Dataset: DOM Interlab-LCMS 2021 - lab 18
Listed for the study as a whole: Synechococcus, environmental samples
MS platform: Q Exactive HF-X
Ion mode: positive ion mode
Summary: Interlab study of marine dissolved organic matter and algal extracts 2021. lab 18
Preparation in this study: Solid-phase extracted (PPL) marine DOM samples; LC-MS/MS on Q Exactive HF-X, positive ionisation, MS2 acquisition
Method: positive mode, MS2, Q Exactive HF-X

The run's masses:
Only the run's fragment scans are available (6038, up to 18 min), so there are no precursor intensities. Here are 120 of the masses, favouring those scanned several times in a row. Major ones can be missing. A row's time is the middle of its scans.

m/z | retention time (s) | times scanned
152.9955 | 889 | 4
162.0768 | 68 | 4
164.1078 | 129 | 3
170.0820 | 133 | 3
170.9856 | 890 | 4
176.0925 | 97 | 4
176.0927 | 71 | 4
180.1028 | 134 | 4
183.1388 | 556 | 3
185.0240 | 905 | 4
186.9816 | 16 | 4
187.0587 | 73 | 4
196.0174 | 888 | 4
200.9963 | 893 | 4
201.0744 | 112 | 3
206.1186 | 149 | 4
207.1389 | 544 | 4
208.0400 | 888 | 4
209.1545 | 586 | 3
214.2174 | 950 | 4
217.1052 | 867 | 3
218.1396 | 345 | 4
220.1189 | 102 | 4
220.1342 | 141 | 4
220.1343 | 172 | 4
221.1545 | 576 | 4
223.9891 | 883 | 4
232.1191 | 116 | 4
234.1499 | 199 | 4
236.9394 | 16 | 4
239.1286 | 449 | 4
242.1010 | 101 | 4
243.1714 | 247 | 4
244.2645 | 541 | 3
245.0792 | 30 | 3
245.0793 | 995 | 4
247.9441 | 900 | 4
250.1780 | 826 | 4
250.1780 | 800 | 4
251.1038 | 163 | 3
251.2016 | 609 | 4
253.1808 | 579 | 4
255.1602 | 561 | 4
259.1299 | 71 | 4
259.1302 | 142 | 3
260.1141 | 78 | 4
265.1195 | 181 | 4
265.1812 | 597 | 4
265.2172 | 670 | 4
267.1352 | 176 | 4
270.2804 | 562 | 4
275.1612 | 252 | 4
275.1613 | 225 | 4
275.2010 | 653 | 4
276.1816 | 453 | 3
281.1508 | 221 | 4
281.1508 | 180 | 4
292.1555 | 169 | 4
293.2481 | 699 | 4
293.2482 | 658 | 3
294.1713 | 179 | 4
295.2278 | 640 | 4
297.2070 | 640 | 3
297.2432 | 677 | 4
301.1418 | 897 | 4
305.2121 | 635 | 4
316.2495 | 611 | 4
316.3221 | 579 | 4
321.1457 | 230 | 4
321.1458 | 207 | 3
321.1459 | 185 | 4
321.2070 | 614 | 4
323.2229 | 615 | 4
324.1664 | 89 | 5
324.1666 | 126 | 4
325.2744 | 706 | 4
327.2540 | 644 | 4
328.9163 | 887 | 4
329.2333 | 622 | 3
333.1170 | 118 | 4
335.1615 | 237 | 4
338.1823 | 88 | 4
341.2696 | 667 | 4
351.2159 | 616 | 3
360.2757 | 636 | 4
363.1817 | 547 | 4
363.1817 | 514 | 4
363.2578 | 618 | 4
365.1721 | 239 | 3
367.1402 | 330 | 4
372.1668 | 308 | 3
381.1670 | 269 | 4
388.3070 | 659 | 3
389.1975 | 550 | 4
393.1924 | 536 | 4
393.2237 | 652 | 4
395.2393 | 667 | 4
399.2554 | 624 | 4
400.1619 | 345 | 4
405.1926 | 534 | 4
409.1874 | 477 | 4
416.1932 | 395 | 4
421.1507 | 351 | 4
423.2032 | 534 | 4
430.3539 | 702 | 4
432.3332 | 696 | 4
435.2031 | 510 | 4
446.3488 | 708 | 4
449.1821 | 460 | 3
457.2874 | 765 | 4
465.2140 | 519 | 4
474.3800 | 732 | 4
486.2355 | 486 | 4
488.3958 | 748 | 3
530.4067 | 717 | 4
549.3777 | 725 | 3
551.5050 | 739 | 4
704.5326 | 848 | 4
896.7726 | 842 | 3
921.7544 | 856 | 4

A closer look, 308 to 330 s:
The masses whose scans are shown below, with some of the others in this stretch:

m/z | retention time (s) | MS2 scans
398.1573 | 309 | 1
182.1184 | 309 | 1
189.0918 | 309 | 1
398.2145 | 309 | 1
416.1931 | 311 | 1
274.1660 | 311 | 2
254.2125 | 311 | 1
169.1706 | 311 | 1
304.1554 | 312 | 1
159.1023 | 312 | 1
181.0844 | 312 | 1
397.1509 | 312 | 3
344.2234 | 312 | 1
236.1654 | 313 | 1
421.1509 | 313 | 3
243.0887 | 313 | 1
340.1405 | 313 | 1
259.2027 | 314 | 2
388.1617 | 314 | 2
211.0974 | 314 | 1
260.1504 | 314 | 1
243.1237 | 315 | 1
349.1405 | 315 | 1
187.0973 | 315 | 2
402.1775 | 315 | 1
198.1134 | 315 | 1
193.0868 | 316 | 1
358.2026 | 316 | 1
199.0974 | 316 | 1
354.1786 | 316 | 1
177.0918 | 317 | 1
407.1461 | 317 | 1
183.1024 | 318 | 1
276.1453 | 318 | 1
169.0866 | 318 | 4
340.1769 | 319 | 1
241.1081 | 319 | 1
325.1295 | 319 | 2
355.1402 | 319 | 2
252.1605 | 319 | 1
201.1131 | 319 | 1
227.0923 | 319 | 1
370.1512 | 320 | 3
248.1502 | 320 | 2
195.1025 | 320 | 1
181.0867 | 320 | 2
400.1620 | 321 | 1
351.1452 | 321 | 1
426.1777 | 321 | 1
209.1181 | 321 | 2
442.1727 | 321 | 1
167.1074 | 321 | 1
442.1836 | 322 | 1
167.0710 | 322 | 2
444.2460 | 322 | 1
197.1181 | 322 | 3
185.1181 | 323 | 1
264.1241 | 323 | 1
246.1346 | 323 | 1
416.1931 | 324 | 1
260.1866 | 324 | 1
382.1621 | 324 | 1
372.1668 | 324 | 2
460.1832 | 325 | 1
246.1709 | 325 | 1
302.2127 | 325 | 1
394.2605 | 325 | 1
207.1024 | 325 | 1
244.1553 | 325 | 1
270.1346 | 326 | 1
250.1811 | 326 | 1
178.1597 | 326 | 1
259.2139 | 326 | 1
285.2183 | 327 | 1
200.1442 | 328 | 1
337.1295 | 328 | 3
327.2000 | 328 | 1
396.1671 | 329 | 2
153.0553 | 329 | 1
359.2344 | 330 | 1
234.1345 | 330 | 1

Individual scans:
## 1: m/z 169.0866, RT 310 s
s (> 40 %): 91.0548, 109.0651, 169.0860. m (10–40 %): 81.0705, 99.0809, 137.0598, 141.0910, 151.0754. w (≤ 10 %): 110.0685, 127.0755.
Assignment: Composition C9H13O3+; not identified further.
Assigned peaks:
- 169.0860 = C9H13O3+ (precursor)
- 151.0754 = C9H11O2+ loss of H2O
- 141.0910 = C8H13O2+ loss of CO
- 137.0598 = C8H9O2+ loss of CH4O
- 127.0755 = C7H11O2+ loss of C2H2O
- 109.0651 = C7H9O+ loss of C2H4O2
- 99.0809 = C6H11O+ loss of C3H2O2
- 91.0548 = C7H7+ loss of C2H6O3
- 81.0705 = C6H9+ loss of C3H4O3

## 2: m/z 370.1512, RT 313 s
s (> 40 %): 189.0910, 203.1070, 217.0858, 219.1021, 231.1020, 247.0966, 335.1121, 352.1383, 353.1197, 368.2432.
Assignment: Composition C17H24NO8+; not identified further.
Assigned peaks:
- 352.1383 = C17H22NO7+ loss of H2O
- 335.1121 = C17H19O7+ loss of H2O + NH3
- 247.0966 = C14H15O4+ loss of C3H9NO4
- 231.1020 = C14H15O3+ loss of C3H9NO5
- 219.1021 = C13H15O3+ loss of C4H9NO5
- 217.0858 = C13H13O3+ loss of C4H11NO5
- 203.1070 = C13H15O2+ loss of C4H9NO6
- 189.0910 = C12H13O2+ loss of C5H11NO6

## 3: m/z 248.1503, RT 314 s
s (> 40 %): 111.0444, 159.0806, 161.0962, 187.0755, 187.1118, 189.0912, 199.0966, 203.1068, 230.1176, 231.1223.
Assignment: Ion formula probably C11H22NO5+.

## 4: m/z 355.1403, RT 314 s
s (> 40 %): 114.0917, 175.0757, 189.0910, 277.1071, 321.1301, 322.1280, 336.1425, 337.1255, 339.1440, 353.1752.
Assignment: Ion formula probably C17H23O8+.
Assigned peaks:
- 277.1071 = C15H17O5+ loss of C2H6O3
- 189.0910 = C12H13O2+ loss of C5H10O6
- 175.0757 = C11H11O2+ loss of C6H12O6

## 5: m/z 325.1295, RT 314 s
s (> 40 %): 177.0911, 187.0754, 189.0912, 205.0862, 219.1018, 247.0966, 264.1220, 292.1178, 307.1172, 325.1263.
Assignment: C16H21O7+; most likely C16H20O7 as [M+H]+. No structure assigned.
Assigned peaks:
- 325.1263 = C16H21O7+ (precursor)
- 307.1172 = C16H19O6+ loss of H2O
- 247.0966 = C14H15O4+ loss of C2H6O3
- 219.1018 = C13H15O3+ loss of C3H6O4
- 205.0862 = C12H13O3+ loss of C4H8O4
- 189.0912 = C12H13O2+ loss of C4H8O5
- 187.0754 = C12H11O2+ loss of C4H10O5
- 177.0911 = C11H13O2+ loss of C5H8O5

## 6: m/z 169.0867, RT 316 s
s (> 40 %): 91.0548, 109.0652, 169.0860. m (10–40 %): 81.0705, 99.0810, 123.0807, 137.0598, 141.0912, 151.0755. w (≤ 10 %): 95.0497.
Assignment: Composition C9H13O3+; not identified further.
Assigned peaks:
- 169.0860 = C9H13O3+ (precursor)
- 151.0755 = C9H11O2+ loss of H2O
- 141.0912 = C8H13O2+ loss of CO
- 137.0598 = C8H9O2+ loss of CH4O
- 123.0807 = C8H11O+ loss of CH2O2
- 109.0652 = C7H9O+ loss of C2H4O2
- 99.0810 = C6H11O+ loss of C3H2O2
- 95.0497 = C6H7O+ loss of C3H6O2
- 91.0548 = C7H7+ loss of C2H6O3
- 81.0705 = C6H9+ loss of C3H4O3

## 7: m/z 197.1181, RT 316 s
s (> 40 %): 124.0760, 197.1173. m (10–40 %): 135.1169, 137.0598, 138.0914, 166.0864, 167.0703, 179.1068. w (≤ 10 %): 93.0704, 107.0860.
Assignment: Composition C11H17O3+; not identified further.

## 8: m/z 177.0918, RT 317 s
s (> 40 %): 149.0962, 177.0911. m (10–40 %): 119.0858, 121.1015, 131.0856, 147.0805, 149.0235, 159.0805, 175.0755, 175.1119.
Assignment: Composition C11H13O2+; not identified further.
Assigned peaks:
- 177.0911 = C11H13O2+ (precursor)
- 159.0805 = C11H11O+ loss of H2O
- 149.0962 = C10H13O+ loss of CO
- 147.0805 = C10H11O+ loss of CH2O
- 131.0856 = C10H11+ loss of CH2O2
- 121.1015 = C9H13+ loss of C2O2
- 119.0858 = C9H11+ loss of C2H2O2

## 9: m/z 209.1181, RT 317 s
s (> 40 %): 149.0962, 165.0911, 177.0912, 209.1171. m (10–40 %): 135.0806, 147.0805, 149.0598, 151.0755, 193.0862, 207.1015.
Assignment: Composition C12H17O3+; not identified further.
Assigned peaks:
- 209.1171 = C12H17O3+ (precursor)
- 193.0862 = C11H13O3+ loss of CH4
- 177.0912 = C11H13O2+ loss of CH4O
- 165.0911 = C10H13O2+ loss of C2H4O
- 151.0755 = C9H11O2+ loss of C3H6O
- 149.0962 = C10H13O+ loss of C2H4O2
- 149.0598 = C9H9O2+ loss of C3H8O
- 147.0805 = C10H11O+ loss of C2H6O2
- 135.0806 = C9H11O+ loss of C3H6O2

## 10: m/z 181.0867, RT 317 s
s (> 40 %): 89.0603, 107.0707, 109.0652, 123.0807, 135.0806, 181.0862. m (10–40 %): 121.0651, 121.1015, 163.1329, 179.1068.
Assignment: The ion is best explained as C10H13O3+.
Assigned peaks:
- 181.0862 = C10H13O3+ (precursor)
- 135.0806 = C9H11O+ loss of CH2O2
- 123.0807 = C8H11O+ loss of C2H2O2
- 121.0651 = C8H9O+ loss of C2H4O2
- 109.0652 = C7H9O+ loss of C3H4O2
- 89.0603 = C4H9O2+ loss of C6H4O

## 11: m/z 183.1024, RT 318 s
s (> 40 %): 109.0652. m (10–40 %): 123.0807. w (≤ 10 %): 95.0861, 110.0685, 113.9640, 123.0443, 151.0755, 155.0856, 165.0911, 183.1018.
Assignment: Composition C10H15O3+; not identified further.
Assigned peaks:
- 183.1018 = C10H15O3+ (precursor)
- 151.0755 = C9H11O2+ loss of CH4O
- 123.0807 = C8H11O+ loss of C2H4O2
- 123.0443 = C7H7O2+ loss of C3H8O
- 109.0652 = C7H9O+ loss of C3H6O2
- 95.0861 = C7H11+ loss of C3H4O3

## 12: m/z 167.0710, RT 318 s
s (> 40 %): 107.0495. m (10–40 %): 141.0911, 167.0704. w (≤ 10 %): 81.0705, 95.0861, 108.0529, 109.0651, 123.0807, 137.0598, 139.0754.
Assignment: C9H11O3+; most likely C9H10O3 as [M+H]+. No structure assigned.
Assigned peaks:
- 167.0704 = C9H11O3+ (precursor)
- 109.0651 = C7H9O+ loss of C2H2O2
- 107.0495 = C7H7O+ loss of C2H4O2

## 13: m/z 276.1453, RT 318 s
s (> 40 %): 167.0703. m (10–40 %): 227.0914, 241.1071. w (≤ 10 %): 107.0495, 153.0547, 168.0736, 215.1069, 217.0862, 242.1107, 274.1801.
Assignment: C12H22NO6+; most likely C12H18O6 as [M+NH4]+. No structure assigned.
Assigned peaks:
- 241.1071 = C12H17O5+ loss of H2O + NH3
- 227.0914 = C11H15O5+
- 167.0703 = C9H11O3+
- 107.0495 = C7H7O+

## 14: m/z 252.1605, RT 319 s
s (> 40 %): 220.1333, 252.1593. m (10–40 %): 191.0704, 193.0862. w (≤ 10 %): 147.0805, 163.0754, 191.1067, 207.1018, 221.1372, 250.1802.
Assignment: Composition C14H22NO3+; not identified further.
Assigned peaks:
- 252.1593 = C14H22NO3+ (precursor)
- 220.1333 = C13H18NO2+ loss of CH4O
- 207.1018 = C12H15O3+ loss of C2H7N
- 193.0862 = C11H13O3+ loss of C3H9N
- 191.1067 = C12H15O2+ loss of C2H7NO
- 163.0754 = C10H11O2+ loss of C4H11NO
- 147.0805 = C10H11O+ loss of C4H11NO2

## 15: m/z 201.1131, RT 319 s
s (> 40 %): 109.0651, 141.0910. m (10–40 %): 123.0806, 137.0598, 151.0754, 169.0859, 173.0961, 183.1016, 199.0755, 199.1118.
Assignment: C10H17O4+; most likely C10H16O4 as [M+H]+. No structure assigned.
Assigned peaks:
- 183.1016 = C10H15O3+ loss of H2O
- 169.0859 = C9H13O3+ loss of CH4O
- 151.0754 = C9H11O2+
- 141.0910 = C8H13O2+ loss of C2H4O2
- 137.0598 = C8H9O2+
- 123.0806 = C8H11O+ loss of C2H6O3
- 109.0651 = C7H9O+ loss of C3H8O3

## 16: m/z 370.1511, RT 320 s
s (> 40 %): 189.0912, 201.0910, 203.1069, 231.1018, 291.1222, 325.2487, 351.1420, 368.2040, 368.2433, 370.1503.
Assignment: Composition C17H24NO8+; not identified further.
Assigned peaks:
- 370.1503 = C17H24NO8+ (precursor)
- 291.1222 = C16H19O5+ loss of CH5NO3
- 231.1018 = C14H15O3+ loss of C3H9NO5
- 203.1069 = C13H15O2+ loss of C4H9NO6
- 201.0910 = C13H13O2+ loss of C4H11NO6
- 189.0912 = C12H13O2+ loss of C5H11NO6

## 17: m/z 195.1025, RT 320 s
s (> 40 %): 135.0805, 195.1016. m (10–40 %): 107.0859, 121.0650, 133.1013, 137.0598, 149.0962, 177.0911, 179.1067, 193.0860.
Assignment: Composition C11H15O3+; not identified further.
Assigned peaks:
- 195.1016 = C11H15O3+ (precursor)
- 177.0911 = C11H13O2+ loss of H2O
- 149.0962 = C10H13O+ loss of CH2O2
- 137.0598 = C8H9O2+ loss of C3H6O
- 135.0805 = C9H11O+ loss of C2H4O2
- 133.1013 = C10H13+ loss of CH2O3
- 121.0650 = C8H9O+ loss of C3H6O2
- 107.0859 = C8H11+ loss of C3H4O3

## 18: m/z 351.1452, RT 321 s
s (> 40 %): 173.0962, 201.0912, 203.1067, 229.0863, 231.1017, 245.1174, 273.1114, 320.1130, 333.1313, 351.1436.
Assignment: C18H23O7+; most likely C18H22O7 as [M+H]+. No structure assigned.
Assigned peaks:
- 351.1436 = C18H23O7+ (precursor)
- 273.1114 = C16H17O4+ loss of C2H6O3
- 245.1174 = C15H17O3+ loss of C3H6O4
- 231.1017 = C14H15O3+ loss of C4H8O4
- 229.0863 = C14H13O3+ loss of C4H10O4
- 203.1067 = C13H15O2+ loss of C5H8O5
- 201.0912 = C13H13O2+ loss of C5H10O5
- 173.0962 = C12H13O+ loss of C6H10O6

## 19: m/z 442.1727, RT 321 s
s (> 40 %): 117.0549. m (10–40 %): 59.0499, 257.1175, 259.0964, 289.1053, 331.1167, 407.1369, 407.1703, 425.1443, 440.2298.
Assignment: Neutral losses: NH3 to 425.1443, H2O + NH3 to 407.1369. By mass alone: 117.0549 C5H9O3+, 59.0499 C3H7O+. No confident formula. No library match.

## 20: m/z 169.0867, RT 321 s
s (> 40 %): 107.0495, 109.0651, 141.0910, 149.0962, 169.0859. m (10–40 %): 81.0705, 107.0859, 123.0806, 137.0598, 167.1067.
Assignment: Composition C9H13O3+; not identified further.
Assigned peaks:
- 169.0859 = C9H13O3+ (precursor)
- 141.0910 = C8H13O2+ loss of CO
- 137.0598 = C8H9O2+ loss of CH4O
- 123.0806 = C8H11O+ loss of CH2O2
- 109.0651 = C7H9O+ loss of C2H4O2
- 107.0859 = C8H11+ loss of CH2O3
- 107.0495 = C7H7O+ loss of C2H6O2
- 81.0705 = C6H9+ loss of C3H4O3

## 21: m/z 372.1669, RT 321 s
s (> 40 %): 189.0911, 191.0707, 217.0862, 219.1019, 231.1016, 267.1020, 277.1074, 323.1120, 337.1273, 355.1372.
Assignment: [M+NH4]+ of C17H22O8; a weak lead is Fusarenon X, CC(=O)OC1C(O)C2OC3C=C(C)C(=O)C(O)C3(CO)C1(C)C21CO1 or something close to it.
Assigned peaks:
- 337.1273 = C17H21O7+ loss of H2O + NH3
- 323.1120 = C16H19O7+
- 277.1074 = C15H17O5+
- 231.1016 = C14H15O3+
- 219.1019 = C13H15O3+ loss of C4H11NO5
- 191.0707 = C11H11O3+ loss of C6H15NO5
- 189.0911 = C12H13O2+ loss of C5H13NO6
Ranked candidates for C17H22O8 [M+NH4]+:
- 0.43 Fusarenon X, CC(=O)OC1C(O)C2OC3C=C(C)C(=O)C(O)C3(CO)C1(C)C21CO1
- 0.57 other

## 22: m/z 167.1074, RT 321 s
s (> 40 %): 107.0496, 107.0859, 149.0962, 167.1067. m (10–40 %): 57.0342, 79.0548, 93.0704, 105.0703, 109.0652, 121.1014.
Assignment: Composition C10H15O2+; not identified further.
Assigned peaks:
- 167.1067 = C10H15O2+ (precursor)
- 149.0962 = C10H13O+ loss of H2O
- 121.1014 = C9H13+ loss of CH2O2
- 109.0652 = C7H9O+ loss of C3H6O
- 107.0859 = C8H11+ loss of C2H4O2
- 107.0496 = C7H7O+ loss of C3H8O
- 105.0703 = C8H9+ loss of C2H6O2
- 93.0704 = C7H9+ loss of C3H6O2
- 79.0548 = C6H7+ loss of C4H8O2
- 57.0342 = C3H5O+ loss of C7H10O

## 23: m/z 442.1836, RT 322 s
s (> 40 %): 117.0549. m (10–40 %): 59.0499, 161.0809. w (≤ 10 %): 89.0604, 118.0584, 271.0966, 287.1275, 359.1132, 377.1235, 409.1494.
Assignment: By mass alone: 117.0549 C5H9O3+, 59.0499 C3H7O+. Candidate ion formulas, none certain: C19H28N3O9+ 0.19. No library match.

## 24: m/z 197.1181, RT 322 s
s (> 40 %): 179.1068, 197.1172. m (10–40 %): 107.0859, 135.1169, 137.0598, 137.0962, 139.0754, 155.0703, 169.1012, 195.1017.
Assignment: Composition C11H17O3+; not identified further.
Assigned peaks:
- 197.1172 = C11H17O3+ (precursor)
- 179.1068 = C11H15O2+ loss of H2O
- 155.0703 = C8H11O3+ loss of C3H6
- 139.0754 = C8H11O2+ loss of C3H6O
- 137.0962 = C9H13O+ loss of C2H4O2
- 137.0598 = C8H9O2+ loss of C3H8O
- 135.1169 = C10H15+ loss of CH2O3
- 107.0859 = C8H11+ loss of C3H6O3

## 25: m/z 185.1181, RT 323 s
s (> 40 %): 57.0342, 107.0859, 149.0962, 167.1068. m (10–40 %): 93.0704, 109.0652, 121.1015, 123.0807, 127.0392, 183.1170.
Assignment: C10H17O3+; most likely C10H16O3 as [M+H]+. No structure assigned.
Assigned peaks:
- 167.1068 = C10H15O2+ loss of H2O
- 149.0962 = C10H13O+ loss of 2 H2O
- 127.0392 = C6H7O3+ loss of C4H10
- 123.0807 = C8H11O+ loss of C2H6O2
- 121.1015 = C9H13+ loss of CH2O2 + H2O
- 109.0652 = C7H9O+ loss of C3H8O2
- 107.0859 = C8H11+ loss of C2H6O3
- 93.0704 = C7H9+ loss of C3H8O3
- 57.0342 = C3H5O+ loss of C7H12O2

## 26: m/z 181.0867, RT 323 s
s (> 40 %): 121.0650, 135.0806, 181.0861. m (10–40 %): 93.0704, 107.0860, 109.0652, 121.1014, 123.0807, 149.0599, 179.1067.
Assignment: Neutral losses: CH4O to 149.0599, CH2O2 to 135.0806, C2H4O2 to 121.0650, C2H2O3 to 107.0860. By mass alone: 121.1014 C9H13+, 109.0652 C7H9O+, 107.0860 C8H11+, 93.0704 C7H9+. No confident formula. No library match.

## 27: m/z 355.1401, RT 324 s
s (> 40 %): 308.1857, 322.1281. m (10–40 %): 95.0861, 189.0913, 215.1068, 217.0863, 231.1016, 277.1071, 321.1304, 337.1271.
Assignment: Elutes with scan 21, and the two masses fit one molecule, C17H22O8, as [M+NH4]+ there and [M+H]+ here. That would make the ion C17H23O8+.
Assigned peaks:
- 337.1271 = C17H21O7+ loss of H2O
- 277.1071 = C15H17O5+ loss of C2H6O3
- 231.1016 = C14H15O3+ loss of C3H8O5
- 217.0863 = C13H13O3+ loss of C4H10O5
- 215.1068 = C14H15O2+ loss of C3H8O6
- 189.0913 = C12H13O2+ loss of C5H10O6
- 95.0861 = C7H11+
Ranked candidates for C17H22O8 [M+H]+:
- 0.43 Fusarenon X, CC(=O)OC1C(O)C2OC3C=C(C)C(=O)C(O)C3(CO)C1(C)C21CO1
- 0.57 other

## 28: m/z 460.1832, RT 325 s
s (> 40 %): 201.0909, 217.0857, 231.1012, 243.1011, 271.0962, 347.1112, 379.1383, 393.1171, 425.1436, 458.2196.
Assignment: Ion formula probably C20H30NO11+.
Assigned peaks:
- 425.1436 = C20H25O10+ loss of H2O + NH3
- 393.1171 = C19H21O9+
- 379.1383 = C19H23O8+
- 347.1112 = C18H19O7+
- 243.1011 = C15H15O3+
- 231.1012 = C14H15O3+
- 217.0857 = C13H13O3+
- 201.0909 = C13H13O2+

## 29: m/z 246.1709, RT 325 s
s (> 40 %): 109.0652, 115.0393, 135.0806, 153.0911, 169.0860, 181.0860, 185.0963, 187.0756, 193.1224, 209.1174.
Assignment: Composition C12H24NO4+; not identified further.
Assigned peaks:
- 193.1224 = C12H17O2+ loss of 2 H2O + NH3
- 169.0860 = C9H13O3+
- 153.0911 = C9H13O2+
- 135.0806 = C9H11O+
- 115.0393 = C5H7O3+ loss of C7H17NO
- 109.0652 = C7H9O+

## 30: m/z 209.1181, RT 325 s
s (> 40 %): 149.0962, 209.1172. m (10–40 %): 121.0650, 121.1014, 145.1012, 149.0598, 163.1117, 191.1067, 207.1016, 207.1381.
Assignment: Composition C12H17O3+; not identified further.
Assigned peaks:
- 209.1172 = C12H17O3+ (precursor)
- 191.1067 = C12H15O2+ loss of H2O
- 163.1117 = C11H15O+ loss of CH2O2
- 149.0962 = C10H13O+ loss of C2H4O2
- 149.0598 = C9H9O2+ loss of C3H8O
- 145.1012 = C11H13+ loss of CH2O2 + H2O
- 121.1014 = C9H13+ loss of C3H4O3
- 121.0650 = C8H9O+ loss of C4H8O2

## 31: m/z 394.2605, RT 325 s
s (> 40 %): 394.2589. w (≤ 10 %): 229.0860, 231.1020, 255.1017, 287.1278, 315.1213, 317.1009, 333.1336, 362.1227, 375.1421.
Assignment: Ion formula probably C22H36NO5+.

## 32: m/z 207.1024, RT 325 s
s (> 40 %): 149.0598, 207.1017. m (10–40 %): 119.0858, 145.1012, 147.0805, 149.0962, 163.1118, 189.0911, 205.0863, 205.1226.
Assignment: Composition C12H15O3+; not identified further.
Assigned peaks:
- 207.1017 = C12H15O3+ (precursor)
- 189.0911 = C12H13O2+ loss of H2O
- 163.1118 = C11H15O+ loss of CO2
- 149.0962 = C10H13O+ loss of C2H2O2
- 149.0598 = C9H9O2+ loss of C3H6O
- 147.0805 = C10H11O+ loss of C2H4O2
- 145.1012 = C11H13+ loss of CH2O3
- 119.0858 = C9H11+ loss of C3H4O3

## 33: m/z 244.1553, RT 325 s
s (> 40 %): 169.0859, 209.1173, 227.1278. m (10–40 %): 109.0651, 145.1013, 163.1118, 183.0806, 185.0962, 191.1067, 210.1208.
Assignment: C12H22NO4+; most likely C12H18O4 as [M+NH4]+. No structure assigned.
Assigned peaks:
- 227.1278 = C12H19O4+ loss of NH3
- 209.1173 = C12H17O3+ loss of H2O + NH3
- 191.1067 = C12H15O2+ loss of 2 H2O + NH3
- 169.0859 = C9H13O3+ loss of C3H9NO
- 163.1118 = C11H15O+
- 145.1013 = C11H13+
- 109.0651 = C7H9O+ loss of C5H13NO3

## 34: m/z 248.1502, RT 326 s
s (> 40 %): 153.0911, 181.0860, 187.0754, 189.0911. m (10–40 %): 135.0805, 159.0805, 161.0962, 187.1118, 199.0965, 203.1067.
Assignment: C11H22NO5+; most likely C11H18O5 as [M+NH4]+. No structure assigned.

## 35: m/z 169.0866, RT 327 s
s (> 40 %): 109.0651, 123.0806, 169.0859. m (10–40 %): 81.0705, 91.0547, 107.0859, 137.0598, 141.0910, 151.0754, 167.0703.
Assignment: Composition C9H13O3+; not identified further.
Assigned peaks:
- 169.0859 = C9H13O3+ (precursor)
- 151.0754 = C9H11O2+ loss of H2O
- 141.0910 = C8H13O2+ loss of CO
- 137.0598 = C8H9O2+ loss of CH4O
- 123.0806 = C8H11O+ loss of CH2O2
- 109.0651 = C7H9O+ loss of C2H4O2
- 107.0859 = C8H11+ loss of CH2O3
- 91.0547 = C7H7+ loss of C2H6O3
- 81.0705 = C6H9+ loss of C3H4O3

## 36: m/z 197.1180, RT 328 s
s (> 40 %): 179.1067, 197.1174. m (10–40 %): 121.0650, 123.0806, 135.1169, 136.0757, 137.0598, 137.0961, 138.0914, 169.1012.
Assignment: Composition C11H17O3+; not identified further. This scan alone may not settle the call.
Assigned peaks:
- 197.1174 = C11H17O3+ (precursor)
- 179.1067 = C11H15O2+ loss of H2O
- 137.0961 = C9H13O+ loss of C2H4O2
- 137.0598 = C8H9O2+ loss of C3H8O
- 135.1169 = C10H15+ loss of CH2O3
- 123.0806 = C8H11O+ loss of C3H6O2
- 121.0650 = C8H9O+ loss of C3H8O2

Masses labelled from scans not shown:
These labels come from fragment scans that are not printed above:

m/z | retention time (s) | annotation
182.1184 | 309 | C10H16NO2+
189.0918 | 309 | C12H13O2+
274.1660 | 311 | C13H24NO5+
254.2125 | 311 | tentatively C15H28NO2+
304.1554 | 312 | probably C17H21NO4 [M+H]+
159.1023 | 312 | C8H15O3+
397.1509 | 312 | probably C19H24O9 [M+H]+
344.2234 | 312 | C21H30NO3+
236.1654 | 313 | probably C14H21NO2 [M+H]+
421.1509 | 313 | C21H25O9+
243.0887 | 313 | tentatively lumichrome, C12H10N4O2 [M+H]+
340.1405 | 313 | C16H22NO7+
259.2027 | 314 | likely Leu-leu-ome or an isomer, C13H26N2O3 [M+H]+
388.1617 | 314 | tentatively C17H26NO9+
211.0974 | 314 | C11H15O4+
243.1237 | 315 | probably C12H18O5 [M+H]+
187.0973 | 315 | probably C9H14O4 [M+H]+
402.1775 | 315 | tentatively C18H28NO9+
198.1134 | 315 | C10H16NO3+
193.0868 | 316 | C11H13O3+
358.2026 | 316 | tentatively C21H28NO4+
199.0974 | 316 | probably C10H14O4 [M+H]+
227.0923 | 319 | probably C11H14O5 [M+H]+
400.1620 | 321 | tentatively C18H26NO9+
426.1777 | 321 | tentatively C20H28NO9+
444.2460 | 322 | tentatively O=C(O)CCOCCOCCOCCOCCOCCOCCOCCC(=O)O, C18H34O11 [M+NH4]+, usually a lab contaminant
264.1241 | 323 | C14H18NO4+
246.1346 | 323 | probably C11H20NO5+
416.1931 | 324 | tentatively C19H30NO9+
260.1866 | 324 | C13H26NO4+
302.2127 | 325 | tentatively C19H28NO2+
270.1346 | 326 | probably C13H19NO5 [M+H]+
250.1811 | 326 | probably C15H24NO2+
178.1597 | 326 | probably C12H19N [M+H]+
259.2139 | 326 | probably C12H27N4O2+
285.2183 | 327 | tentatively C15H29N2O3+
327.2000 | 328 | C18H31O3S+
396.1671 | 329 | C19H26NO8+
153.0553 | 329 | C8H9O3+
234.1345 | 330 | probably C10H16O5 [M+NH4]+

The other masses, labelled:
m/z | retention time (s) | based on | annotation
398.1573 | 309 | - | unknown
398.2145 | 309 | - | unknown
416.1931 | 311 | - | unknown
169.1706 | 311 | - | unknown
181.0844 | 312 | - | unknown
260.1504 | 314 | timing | probably [M+NH4]+ of the molecule that gives 243.1237 (C12H18O5)
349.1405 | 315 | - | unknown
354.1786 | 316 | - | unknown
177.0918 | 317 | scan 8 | C11H13O2+
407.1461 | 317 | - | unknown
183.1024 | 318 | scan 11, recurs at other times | C10H15O3+ (perhaps background, or a peak's tail)
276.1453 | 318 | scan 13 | probably C12H18O6 [M+NH4]+
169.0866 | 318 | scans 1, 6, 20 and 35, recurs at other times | C9H13O3+ (perhaps background, or a peak's tail)
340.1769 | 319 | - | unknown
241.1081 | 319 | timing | probably [M+H-H2O]+ of the molecule that gives 276.1453 (C12H18O6)
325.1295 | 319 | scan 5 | probably C16H20O7 [M+H]+
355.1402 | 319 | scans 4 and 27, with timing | probably [M+H]+ of the molecule that gives 372.1668 (tentatively Fusarenon X or an isomer)
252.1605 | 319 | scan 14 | C14H22NO3+
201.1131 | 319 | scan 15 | probably C10H16O4 [M+H]+
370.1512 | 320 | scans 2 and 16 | C17H24NO8+
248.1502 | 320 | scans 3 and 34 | probably C11H18O5 [M+NH4]+
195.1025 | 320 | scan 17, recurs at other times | C11H15O3+ (perhaps background, or a peak's tail)
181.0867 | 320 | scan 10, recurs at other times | C10H13O3+ (perhaps background, or a peak's tail)
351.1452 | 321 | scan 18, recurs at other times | probably C18H22O7 [M+H]+ (perhaps background, or a peak's tail)
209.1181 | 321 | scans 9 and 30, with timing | probably [M+H-H2O]+ of the molecule that gives 244.1553 (C12H18O4)
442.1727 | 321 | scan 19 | unknown
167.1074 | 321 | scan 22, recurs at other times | C10H15O2+ (perhaps background, or a peak's tail)
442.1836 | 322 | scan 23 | unknown
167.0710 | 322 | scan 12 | probably C9H10O3 [M+H]+
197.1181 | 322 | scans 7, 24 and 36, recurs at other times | probably C11H17O3+ (perhaps background, or a peak's tail)
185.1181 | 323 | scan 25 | probably C10H16O3 [M+H]+
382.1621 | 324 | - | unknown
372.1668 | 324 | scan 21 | tentatively Fusarenon X or an isomer, C17H22O8 [M+NH4]+
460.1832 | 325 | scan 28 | tentatively C20H30NO11+
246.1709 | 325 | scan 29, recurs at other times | C12H24NO4+ (perhaps background, or a peak's tail)
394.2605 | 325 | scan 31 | tentatively C22H36NO5+
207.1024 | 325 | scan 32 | C12H15O3+
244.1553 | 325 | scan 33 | probably C12H18O4 [M+NH4]+
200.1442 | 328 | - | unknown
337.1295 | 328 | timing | probably [M+H-H2O]+ of the molecule that gives 372.1668 (tentatively Fusarenon X or an isomer)
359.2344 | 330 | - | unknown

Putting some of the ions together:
- At 315 s, 2 masses probably come from one molecule, C12H18O5: 243.1237 [M+H]+ and 260.1504 [M+NH4]+.
- At 318 s, 2 masses probably come from one molecule, C12H18O6: 276.1453 [M+NH4]+ and 241.1081 [M+H-H2O]+.
- At 324 s, 3 masses probably come from one molecule, tentatively Fusarenon X or an isomer (C17H22O8): 372.1668 [M+NH4]+, 355.1402 [M+H]+ and 337.1295 [M+H-H2O]+.
- At 325 s, 2 masses probably come from one molecule, C12H18O4: 244.1553 [M+NH4]+ and 209.1181 [M+H-H2O]+.